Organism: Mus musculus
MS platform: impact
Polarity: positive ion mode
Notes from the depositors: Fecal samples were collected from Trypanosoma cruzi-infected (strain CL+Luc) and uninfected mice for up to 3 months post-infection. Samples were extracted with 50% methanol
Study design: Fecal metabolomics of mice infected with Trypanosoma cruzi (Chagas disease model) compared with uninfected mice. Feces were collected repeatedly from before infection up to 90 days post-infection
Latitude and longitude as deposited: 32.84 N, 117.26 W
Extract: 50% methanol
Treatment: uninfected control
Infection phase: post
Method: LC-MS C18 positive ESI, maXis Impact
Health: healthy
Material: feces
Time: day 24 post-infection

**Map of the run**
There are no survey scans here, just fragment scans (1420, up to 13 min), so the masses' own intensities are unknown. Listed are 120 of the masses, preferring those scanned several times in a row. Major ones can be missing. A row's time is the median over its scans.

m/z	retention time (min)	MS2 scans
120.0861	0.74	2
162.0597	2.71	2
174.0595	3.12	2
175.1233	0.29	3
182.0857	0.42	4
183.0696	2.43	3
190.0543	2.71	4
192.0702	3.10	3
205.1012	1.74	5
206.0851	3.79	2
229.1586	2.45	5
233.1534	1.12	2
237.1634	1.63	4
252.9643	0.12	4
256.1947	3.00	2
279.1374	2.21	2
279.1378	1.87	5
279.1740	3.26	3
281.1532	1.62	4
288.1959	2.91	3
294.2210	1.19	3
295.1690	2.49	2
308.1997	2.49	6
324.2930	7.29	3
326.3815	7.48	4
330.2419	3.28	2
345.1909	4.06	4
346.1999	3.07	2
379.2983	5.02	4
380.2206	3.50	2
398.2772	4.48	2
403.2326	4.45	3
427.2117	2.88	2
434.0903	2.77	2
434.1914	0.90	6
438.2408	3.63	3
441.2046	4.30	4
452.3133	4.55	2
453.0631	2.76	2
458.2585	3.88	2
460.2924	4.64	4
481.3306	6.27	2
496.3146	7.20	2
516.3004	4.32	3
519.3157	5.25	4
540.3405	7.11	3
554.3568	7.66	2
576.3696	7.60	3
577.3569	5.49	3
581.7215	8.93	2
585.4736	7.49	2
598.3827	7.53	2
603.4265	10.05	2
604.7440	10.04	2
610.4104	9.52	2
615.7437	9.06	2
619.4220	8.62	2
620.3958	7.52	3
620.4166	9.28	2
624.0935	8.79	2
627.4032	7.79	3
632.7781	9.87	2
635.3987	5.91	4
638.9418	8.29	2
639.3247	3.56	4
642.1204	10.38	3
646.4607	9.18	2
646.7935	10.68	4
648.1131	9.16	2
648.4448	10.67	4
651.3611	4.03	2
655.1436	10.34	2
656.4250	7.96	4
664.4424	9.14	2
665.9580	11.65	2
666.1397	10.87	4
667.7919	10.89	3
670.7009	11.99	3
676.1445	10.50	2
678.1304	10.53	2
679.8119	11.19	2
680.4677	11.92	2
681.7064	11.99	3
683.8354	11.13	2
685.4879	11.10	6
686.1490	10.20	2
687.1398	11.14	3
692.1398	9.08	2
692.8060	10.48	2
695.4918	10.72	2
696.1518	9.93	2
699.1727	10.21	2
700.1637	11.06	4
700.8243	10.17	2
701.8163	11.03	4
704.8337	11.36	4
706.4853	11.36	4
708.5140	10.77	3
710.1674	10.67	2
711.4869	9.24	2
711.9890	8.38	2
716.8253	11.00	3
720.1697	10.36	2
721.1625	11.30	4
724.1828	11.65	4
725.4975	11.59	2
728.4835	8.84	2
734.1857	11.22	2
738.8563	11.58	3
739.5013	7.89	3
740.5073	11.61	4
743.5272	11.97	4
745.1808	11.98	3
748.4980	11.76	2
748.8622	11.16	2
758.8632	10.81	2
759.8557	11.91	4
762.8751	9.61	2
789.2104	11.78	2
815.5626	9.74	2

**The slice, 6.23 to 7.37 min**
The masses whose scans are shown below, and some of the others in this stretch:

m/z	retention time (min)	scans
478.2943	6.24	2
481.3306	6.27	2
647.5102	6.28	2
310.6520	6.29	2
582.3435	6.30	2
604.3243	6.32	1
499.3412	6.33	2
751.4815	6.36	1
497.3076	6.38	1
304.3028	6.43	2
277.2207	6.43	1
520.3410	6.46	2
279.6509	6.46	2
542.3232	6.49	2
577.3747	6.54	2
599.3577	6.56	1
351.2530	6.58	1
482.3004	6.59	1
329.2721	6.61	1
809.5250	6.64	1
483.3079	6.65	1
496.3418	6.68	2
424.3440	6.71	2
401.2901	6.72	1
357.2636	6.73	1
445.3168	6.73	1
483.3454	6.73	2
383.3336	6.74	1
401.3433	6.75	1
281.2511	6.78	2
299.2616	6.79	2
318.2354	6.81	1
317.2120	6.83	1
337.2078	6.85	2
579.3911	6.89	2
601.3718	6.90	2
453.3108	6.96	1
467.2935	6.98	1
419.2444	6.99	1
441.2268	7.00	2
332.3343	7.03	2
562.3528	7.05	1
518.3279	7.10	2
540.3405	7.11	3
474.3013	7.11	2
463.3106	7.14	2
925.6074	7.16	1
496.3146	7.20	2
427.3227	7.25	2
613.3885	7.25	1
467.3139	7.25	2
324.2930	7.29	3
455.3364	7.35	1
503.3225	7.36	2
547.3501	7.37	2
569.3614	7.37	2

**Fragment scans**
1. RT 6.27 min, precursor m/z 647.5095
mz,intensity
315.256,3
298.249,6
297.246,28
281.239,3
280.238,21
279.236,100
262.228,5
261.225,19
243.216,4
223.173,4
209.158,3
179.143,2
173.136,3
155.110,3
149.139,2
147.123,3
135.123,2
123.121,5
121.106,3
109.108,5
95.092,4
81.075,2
Best ion formula, uncertain: C36H71O9+.
Annotated peaks: 261.225 C18H29O+ | 279.236 C18H31O2+ | 297.246 C18H33O3+

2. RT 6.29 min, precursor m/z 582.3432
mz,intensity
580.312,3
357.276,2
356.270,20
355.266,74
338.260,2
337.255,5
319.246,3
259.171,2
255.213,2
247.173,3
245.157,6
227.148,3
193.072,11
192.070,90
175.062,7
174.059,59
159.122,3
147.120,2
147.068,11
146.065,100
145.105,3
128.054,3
Ion formula C34H48NO7+; adduct and structure open. A better scan would help confirm this.

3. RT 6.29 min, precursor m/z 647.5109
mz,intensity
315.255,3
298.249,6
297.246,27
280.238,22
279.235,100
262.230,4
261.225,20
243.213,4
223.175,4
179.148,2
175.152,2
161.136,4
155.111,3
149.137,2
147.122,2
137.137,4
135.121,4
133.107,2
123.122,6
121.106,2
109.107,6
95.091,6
Best ion formula, uncertain: C36H71O9+.
Annotated peaks: 261.225 C18H29O+ | 279.235 C18H31O2+ | 297.246 C18H33O3+

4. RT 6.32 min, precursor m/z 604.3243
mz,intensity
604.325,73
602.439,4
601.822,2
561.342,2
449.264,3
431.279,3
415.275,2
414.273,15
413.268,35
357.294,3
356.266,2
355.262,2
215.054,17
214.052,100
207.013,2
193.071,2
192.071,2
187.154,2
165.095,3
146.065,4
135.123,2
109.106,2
Best ion formula, uncertain: C34H47NNaO7+.
Annotated peaks: 214.052 C12H8NO3+ | 604.325 C34H47NNaO7+ precursor
Structure candidates for C34H47NO7 [M+Na]+, most likely first: CC(CCC(=O)O)C1CCC2C3C(O)CC4CC(OC(=O)CC5C(=O)Nc6ccccc65)CCC4(C)C3CC(O)C12C (in silico) 23% | other 77%

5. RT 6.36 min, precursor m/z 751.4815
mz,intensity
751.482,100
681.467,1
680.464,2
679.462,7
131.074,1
Best ion formula, uncertain: C36H72NaO14+. Another ion of the same compound would help confirm this.

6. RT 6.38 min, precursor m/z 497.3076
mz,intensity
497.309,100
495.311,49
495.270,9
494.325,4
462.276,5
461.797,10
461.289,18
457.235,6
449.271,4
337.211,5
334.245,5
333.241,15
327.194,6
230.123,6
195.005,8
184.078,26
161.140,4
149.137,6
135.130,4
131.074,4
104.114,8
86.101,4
Losses from the precursor: 2 H2O to 461.289. Small ions: 161.140 C6H17N4O+. No confident formula. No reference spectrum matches.

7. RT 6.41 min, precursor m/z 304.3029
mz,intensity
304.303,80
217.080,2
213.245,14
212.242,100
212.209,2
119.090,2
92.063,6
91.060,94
Best ion formula, uncertain: C21H38N+. A better scan would help confirm this. Some main peaks are unassigned, so the spectrum may be mixed.

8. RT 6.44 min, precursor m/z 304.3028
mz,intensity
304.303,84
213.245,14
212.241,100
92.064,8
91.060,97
Best ion formula, uncertain: C21H38N+. A better scan would help confirm this. Some main peaks are unassigned, so the spectrum may be mixed.

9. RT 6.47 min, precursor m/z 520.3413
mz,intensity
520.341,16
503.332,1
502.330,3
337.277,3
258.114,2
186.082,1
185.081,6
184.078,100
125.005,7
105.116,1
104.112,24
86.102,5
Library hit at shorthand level: LPC 18:2 | C26H50NO7P | [M+H]+. Double-bond position and branching are not determined. (lysophosphatidylcholine).
Annotated peaks: 184.078 C12H10NO+ | 502.330 C26H49NO6P+ loss of H2O | 520.341 C26H51NO7P+ precursor

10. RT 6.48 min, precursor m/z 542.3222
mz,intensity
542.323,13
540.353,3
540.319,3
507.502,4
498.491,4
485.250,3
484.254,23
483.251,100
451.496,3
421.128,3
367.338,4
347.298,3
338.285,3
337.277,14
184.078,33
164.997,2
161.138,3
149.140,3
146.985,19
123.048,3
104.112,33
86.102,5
Elutes with scan 9, and together they fit one molecule, C26H50NO7P, as [M+H]+ there and [M+Na]+ here. The ion is then C26H50NNaO7P+.
Annotated peaks: 146.985 C4H4O4P+ | 184.078 C12H10NO+ | 337.277 C21H37O3+ | 483.251 C23H41NaO7P+ loss of C3H9N | 542.323 C26H50NNaO7P+ precursor

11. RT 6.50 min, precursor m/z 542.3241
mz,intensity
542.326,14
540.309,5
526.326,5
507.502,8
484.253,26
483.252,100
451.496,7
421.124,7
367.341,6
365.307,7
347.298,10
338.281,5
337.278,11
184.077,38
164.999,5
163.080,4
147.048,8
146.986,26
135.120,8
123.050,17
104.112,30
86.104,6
Appears at about the same time as scan 9, and together they fit one molecule, C26H50NO7P, as [M+H]+ there and [M+Na]+ here. That would make the ion C26H50NNaO7P+.
Annotated peaks: 146.986 C4H4O4P+ | 184.077 C12H10NO+ | 337.278 C21H37O3+ | 347.298 C23H39O2+ | 483.252 C23H41NaO7P+ loss of C3H9N | 542.326 C26H50NNaO7P+ precursor

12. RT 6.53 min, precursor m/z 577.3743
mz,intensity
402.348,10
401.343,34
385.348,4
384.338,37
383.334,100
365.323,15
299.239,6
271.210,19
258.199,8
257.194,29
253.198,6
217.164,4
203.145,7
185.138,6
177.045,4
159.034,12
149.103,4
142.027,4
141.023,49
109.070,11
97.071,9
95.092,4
Ion C33H53O8+, likely [M+H]+ of C33H52O8; structure open. Likely class: Steroids and steroid derivatives.
Annotated peaks: 203.145 C14H19O+ | 253.198 C19H25+ | 257.194 C18H25O+ | 299.239 C21H31O+ | 365.323 C27H41+ | 383.334 C27H43O+ | 401.343 C27H45O2+

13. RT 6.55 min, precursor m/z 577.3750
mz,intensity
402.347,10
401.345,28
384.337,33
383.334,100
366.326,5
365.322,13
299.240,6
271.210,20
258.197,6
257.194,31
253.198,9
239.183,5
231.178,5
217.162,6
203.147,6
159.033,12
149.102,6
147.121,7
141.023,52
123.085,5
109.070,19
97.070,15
Ion C33H53O8+, likely [M+H]+ of C33H52O8; structure open.
Annotated peaks: 231.178 C16H23O+ | 239.183 C18H23+ | 253.198 C19H25+ | 257.194 C18H25O+ | 271.210 C19H27O+ | 299.240 C21H31O+ | 365.322 C27H41+ | 383.334 C27H43O+ | 401.345 C27H45O2+

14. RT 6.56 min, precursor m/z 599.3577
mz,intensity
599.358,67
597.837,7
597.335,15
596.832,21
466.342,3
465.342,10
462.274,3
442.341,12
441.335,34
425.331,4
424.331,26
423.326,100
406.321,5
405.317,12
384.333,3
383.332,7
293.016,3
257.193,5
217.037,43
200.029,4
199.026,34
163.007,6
Appears at about the same time as scan 12, and together they fit one molecule, C33H52O8, as [M+H]+ there and [M+Na]+ here. That would make the ion C33H52NaO8+.
Annotated peaks: 199.026 C8H7O6+ | 217.037 C8H9O7+ | 257.193 C18H25O+ | 423.326 C27H44NaO2+ | 599.358 C33H52NaO8+ precursor

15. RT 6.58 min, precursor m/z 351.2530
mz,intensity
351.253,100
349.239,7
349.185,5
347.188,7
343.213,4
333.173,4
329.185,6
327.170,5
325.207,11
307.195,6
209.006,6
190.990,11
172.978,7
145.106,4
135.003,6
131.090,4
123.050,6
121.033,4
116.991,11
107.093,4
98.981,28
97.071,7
Ion formula C19H36NaO4+; adduct and structure open. Another ion of the same compound would help confirm this.

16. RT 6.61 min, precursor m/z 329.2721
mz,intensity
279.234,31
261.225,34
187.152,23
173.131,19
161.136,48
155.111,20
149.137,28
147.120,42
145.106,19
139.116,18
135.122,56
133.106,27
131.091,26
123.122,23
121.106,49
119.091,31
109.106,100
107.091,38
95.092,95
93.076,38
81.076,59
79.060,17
Ion formula C19H37O4+; adduct and structure open. Some main peaks are unassigned, so the spectrum may be mixed.

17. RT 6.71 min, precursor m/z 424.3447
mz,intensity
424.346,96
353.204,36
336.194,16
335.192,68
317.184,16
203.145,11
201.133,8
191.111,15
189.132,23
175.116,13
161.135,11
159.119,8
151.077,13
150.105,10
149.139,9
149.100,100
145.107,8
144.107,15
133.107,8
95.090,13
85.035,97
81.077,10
Best ion formula, uncertain: C25H46NO4+. A better scan would help confirm this. Some main peaks are unassigned, so the spectrum may be mixed.

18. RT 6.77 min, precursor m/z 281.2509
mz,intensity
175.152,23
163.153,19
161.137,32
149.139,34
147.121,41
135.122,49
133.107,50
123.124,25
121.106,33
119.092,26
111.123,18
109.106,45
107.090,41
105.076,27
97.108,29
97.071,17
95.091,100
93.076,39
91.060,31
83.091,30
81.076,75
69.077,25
Ion formula C18H33O2+; adduct and structure open. Some main peaks are unassigned, so the spectrum may be mixed.

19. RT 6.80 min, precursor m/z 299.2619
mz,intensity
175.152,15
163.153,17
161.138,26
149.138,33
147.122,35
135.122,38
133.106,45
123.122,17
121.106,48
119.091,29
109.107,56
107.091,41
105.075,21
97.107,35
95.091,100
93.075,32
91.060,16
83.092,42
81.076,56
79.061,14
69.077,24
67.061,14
Ion formula C18H35O3+; adduct and structure open. Another ion of the same compound would help confirm this. Some main peaks are unassigned, so the spectrum may be mixed.

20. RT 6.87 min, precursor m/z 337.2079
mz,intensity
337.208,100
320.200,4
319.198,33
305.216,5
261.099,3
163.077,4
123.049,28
Losses from the precursor: H2O to 319.198. Tentative formulas, best first: C15H34N2O2PS+ 0.13. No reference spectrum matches.

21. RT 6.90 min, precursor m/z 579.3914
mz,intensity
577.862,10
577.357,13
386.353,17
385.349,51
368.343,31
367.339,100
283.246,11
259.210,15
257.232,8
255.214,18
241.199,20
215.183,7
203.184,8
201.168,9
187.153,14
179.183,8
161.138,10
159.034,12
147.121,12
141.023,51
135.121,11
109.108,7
Ion formula C33H55O8+; adduct and structure open.

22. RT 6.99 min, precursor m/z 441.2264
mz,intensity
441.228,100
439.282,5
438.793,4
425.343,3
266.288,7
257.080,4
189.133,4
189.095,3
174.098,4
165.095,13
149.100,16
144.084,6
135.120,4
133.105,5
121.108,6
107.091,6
Best ion formula, uncertain: C24H34NaO6+. A better scan would help confirm this.

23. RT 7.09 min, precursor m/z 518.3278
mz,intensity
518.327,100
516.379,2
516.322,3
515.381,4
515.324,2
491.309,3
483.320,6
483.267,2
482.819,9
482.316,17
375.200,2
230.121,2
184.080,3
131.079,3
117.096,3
Best ion formula, uncertain: C26H49NO7P+. A better scan would help confirm this.

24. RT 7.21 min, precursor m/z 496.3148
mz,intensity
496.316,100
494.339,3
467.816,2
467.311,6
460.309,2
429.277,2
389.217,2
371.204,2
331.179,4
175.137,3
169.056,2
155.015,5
Best ion formula, uncertain: C24H48O8P+. The selected precursor is its M+1 isotope peak.

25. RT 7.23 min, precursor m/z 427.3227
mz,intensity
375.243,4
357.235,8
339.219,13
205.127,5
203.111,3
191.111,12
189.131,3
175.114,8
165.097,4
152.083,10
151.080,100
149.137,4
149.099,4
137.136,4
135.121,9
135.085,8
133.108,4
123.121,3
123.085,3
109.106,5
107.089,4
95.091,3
Best ion formula, uncertain: C28H43O3+. Some main peaks are unassigned, so the spectrum may be mixed.

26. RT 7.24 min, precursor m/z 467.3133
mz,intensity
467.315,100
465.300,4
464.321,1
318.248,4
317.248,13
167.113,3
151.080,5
Best ion formula, uncertain: C28H44NaO4+. A better scan would help confirm this.

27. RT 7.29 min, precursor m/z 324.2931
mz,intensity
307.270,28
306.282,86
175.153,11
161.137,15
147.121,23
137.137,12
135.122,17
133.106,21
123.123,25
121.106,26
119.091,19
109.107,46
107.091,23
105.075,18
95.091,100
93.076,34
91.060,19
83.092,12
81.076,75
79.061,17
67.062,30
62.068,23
Ion formula C20H38NO2+; adduct and structure open. A better scan would help confirm this. Some main peaks are unassigned, so the spectrum may be mixed.

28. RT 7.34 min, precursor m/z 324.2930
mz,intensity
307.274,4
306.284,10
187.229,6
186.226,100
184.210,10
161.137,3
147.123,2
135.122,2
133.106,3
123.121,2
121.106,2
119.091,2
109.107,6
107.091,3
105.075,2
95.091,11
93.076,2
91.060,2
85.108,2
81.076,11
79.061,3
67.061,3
Ion formula C20H38NO2+; adduct and structure open. Some main peaks are unassigned, so the spectrum may be mixed.

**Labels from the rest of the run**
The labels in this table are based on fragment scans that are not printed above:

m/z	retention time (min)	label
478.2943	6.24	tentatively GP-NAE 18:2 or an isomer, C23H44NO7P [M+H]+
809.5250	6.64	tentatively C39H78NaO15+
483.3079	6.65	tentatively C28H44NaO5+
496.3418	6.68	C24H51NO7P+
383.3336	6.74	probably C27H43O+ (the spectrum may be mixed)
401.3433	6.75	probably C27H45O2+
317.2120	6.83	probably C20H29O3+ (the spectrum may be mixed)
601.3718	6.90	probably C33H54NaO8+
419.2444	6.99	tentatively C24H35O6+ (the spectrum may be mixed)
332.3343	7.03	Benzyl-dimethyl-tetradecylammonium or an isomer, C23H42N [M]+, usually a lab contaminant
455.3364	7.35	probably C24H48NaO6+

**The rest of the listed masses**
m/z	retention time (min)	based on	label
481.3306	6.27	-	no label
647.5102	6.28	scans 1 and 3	tentatively C36H71O9+
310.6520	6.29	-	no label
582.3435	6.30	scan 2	probably C34H48NO7+
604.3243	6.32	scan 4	tentatively C34H47NNaO7+
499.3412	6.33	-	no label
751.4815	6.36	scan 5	tentatively C36H72NaO14+
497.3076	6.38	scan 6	no label
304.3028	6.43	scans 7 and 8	tentatively C21H38N+ (the spectrum may be mixed)
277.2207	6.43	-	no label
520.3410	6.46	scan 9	putatively LPC 18:2, C26H50NO7P [M+H]+
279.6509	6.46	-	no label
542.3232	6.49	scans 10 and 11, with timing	probably [M+Na]+ of the molecule that gives 520.3410 (putatively LPC 18:2)
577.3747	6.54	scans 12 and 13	probably C33H52O8 [M+H]+
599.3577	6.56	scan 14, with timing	probably [M+Na]+ of the molecule that gives 577.3747 (C33H52O8)
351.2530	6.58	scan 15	probably C19H36NaO4+
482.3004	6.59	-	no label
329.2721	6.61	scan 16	probably C19H37O4+ (the spectrum may be mixed)
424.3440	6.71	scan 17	tentatively C25H46NO4+ (the spectrum may be mixed)
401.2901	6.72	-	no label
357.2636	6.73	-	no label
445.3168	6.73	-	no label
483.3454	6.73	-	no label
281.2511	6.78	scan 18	probably C18H33O2+ (the spectrum may be mixed)
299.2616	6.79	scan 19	probably C18H35O3+ (the spectrum may be mixed)
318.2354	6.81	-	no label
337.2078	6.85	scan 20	no label
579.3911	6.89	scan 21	probably C33H55O8+
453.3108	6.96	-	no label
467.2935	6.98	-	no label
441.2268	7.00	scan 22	tentatively C24H34NaO6+
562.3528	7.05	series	probably an ethoxylated polymer, one of a series with steps of C2H4O
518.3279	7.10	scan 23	tentatively C26H49NO7P+, in a PEG-type series, so probably a contaminant
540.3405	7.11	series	probably an ethoxylated polymer, one of a series with steps of C2H4O
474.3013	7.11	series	probably an ethoxylated polymer, one of a series with steps of C2H4O
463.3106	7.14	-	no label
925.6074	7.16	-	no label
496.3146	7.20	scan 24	perhaps an isotope peak of C24H48O8P+, in a PEG-type series, so probably a contaminant
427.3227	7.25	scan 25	tentatively C28H43O3+ (the spectrum may be mixed)
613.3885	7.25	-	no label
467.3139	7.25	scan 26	tentatively C28H44NaO4+
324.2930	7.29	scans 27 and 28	probably C20H38NO2+ (the spectrum may be mixed)
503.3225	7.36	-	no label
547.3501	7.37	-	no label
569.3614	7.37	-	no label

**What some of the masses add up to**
- At 6.46 min, 2 masses probably come from one molecule, putatively LPC 18:2 (C26H50NO7P): 520.3410 [M+H]+ and 542.3232 [M+Na]+.
- At 6.54 min, 2 masses probably come from one molecule, C33H52O8: 577.3747 [M+H]+ and 599.3577 [M+Na]+.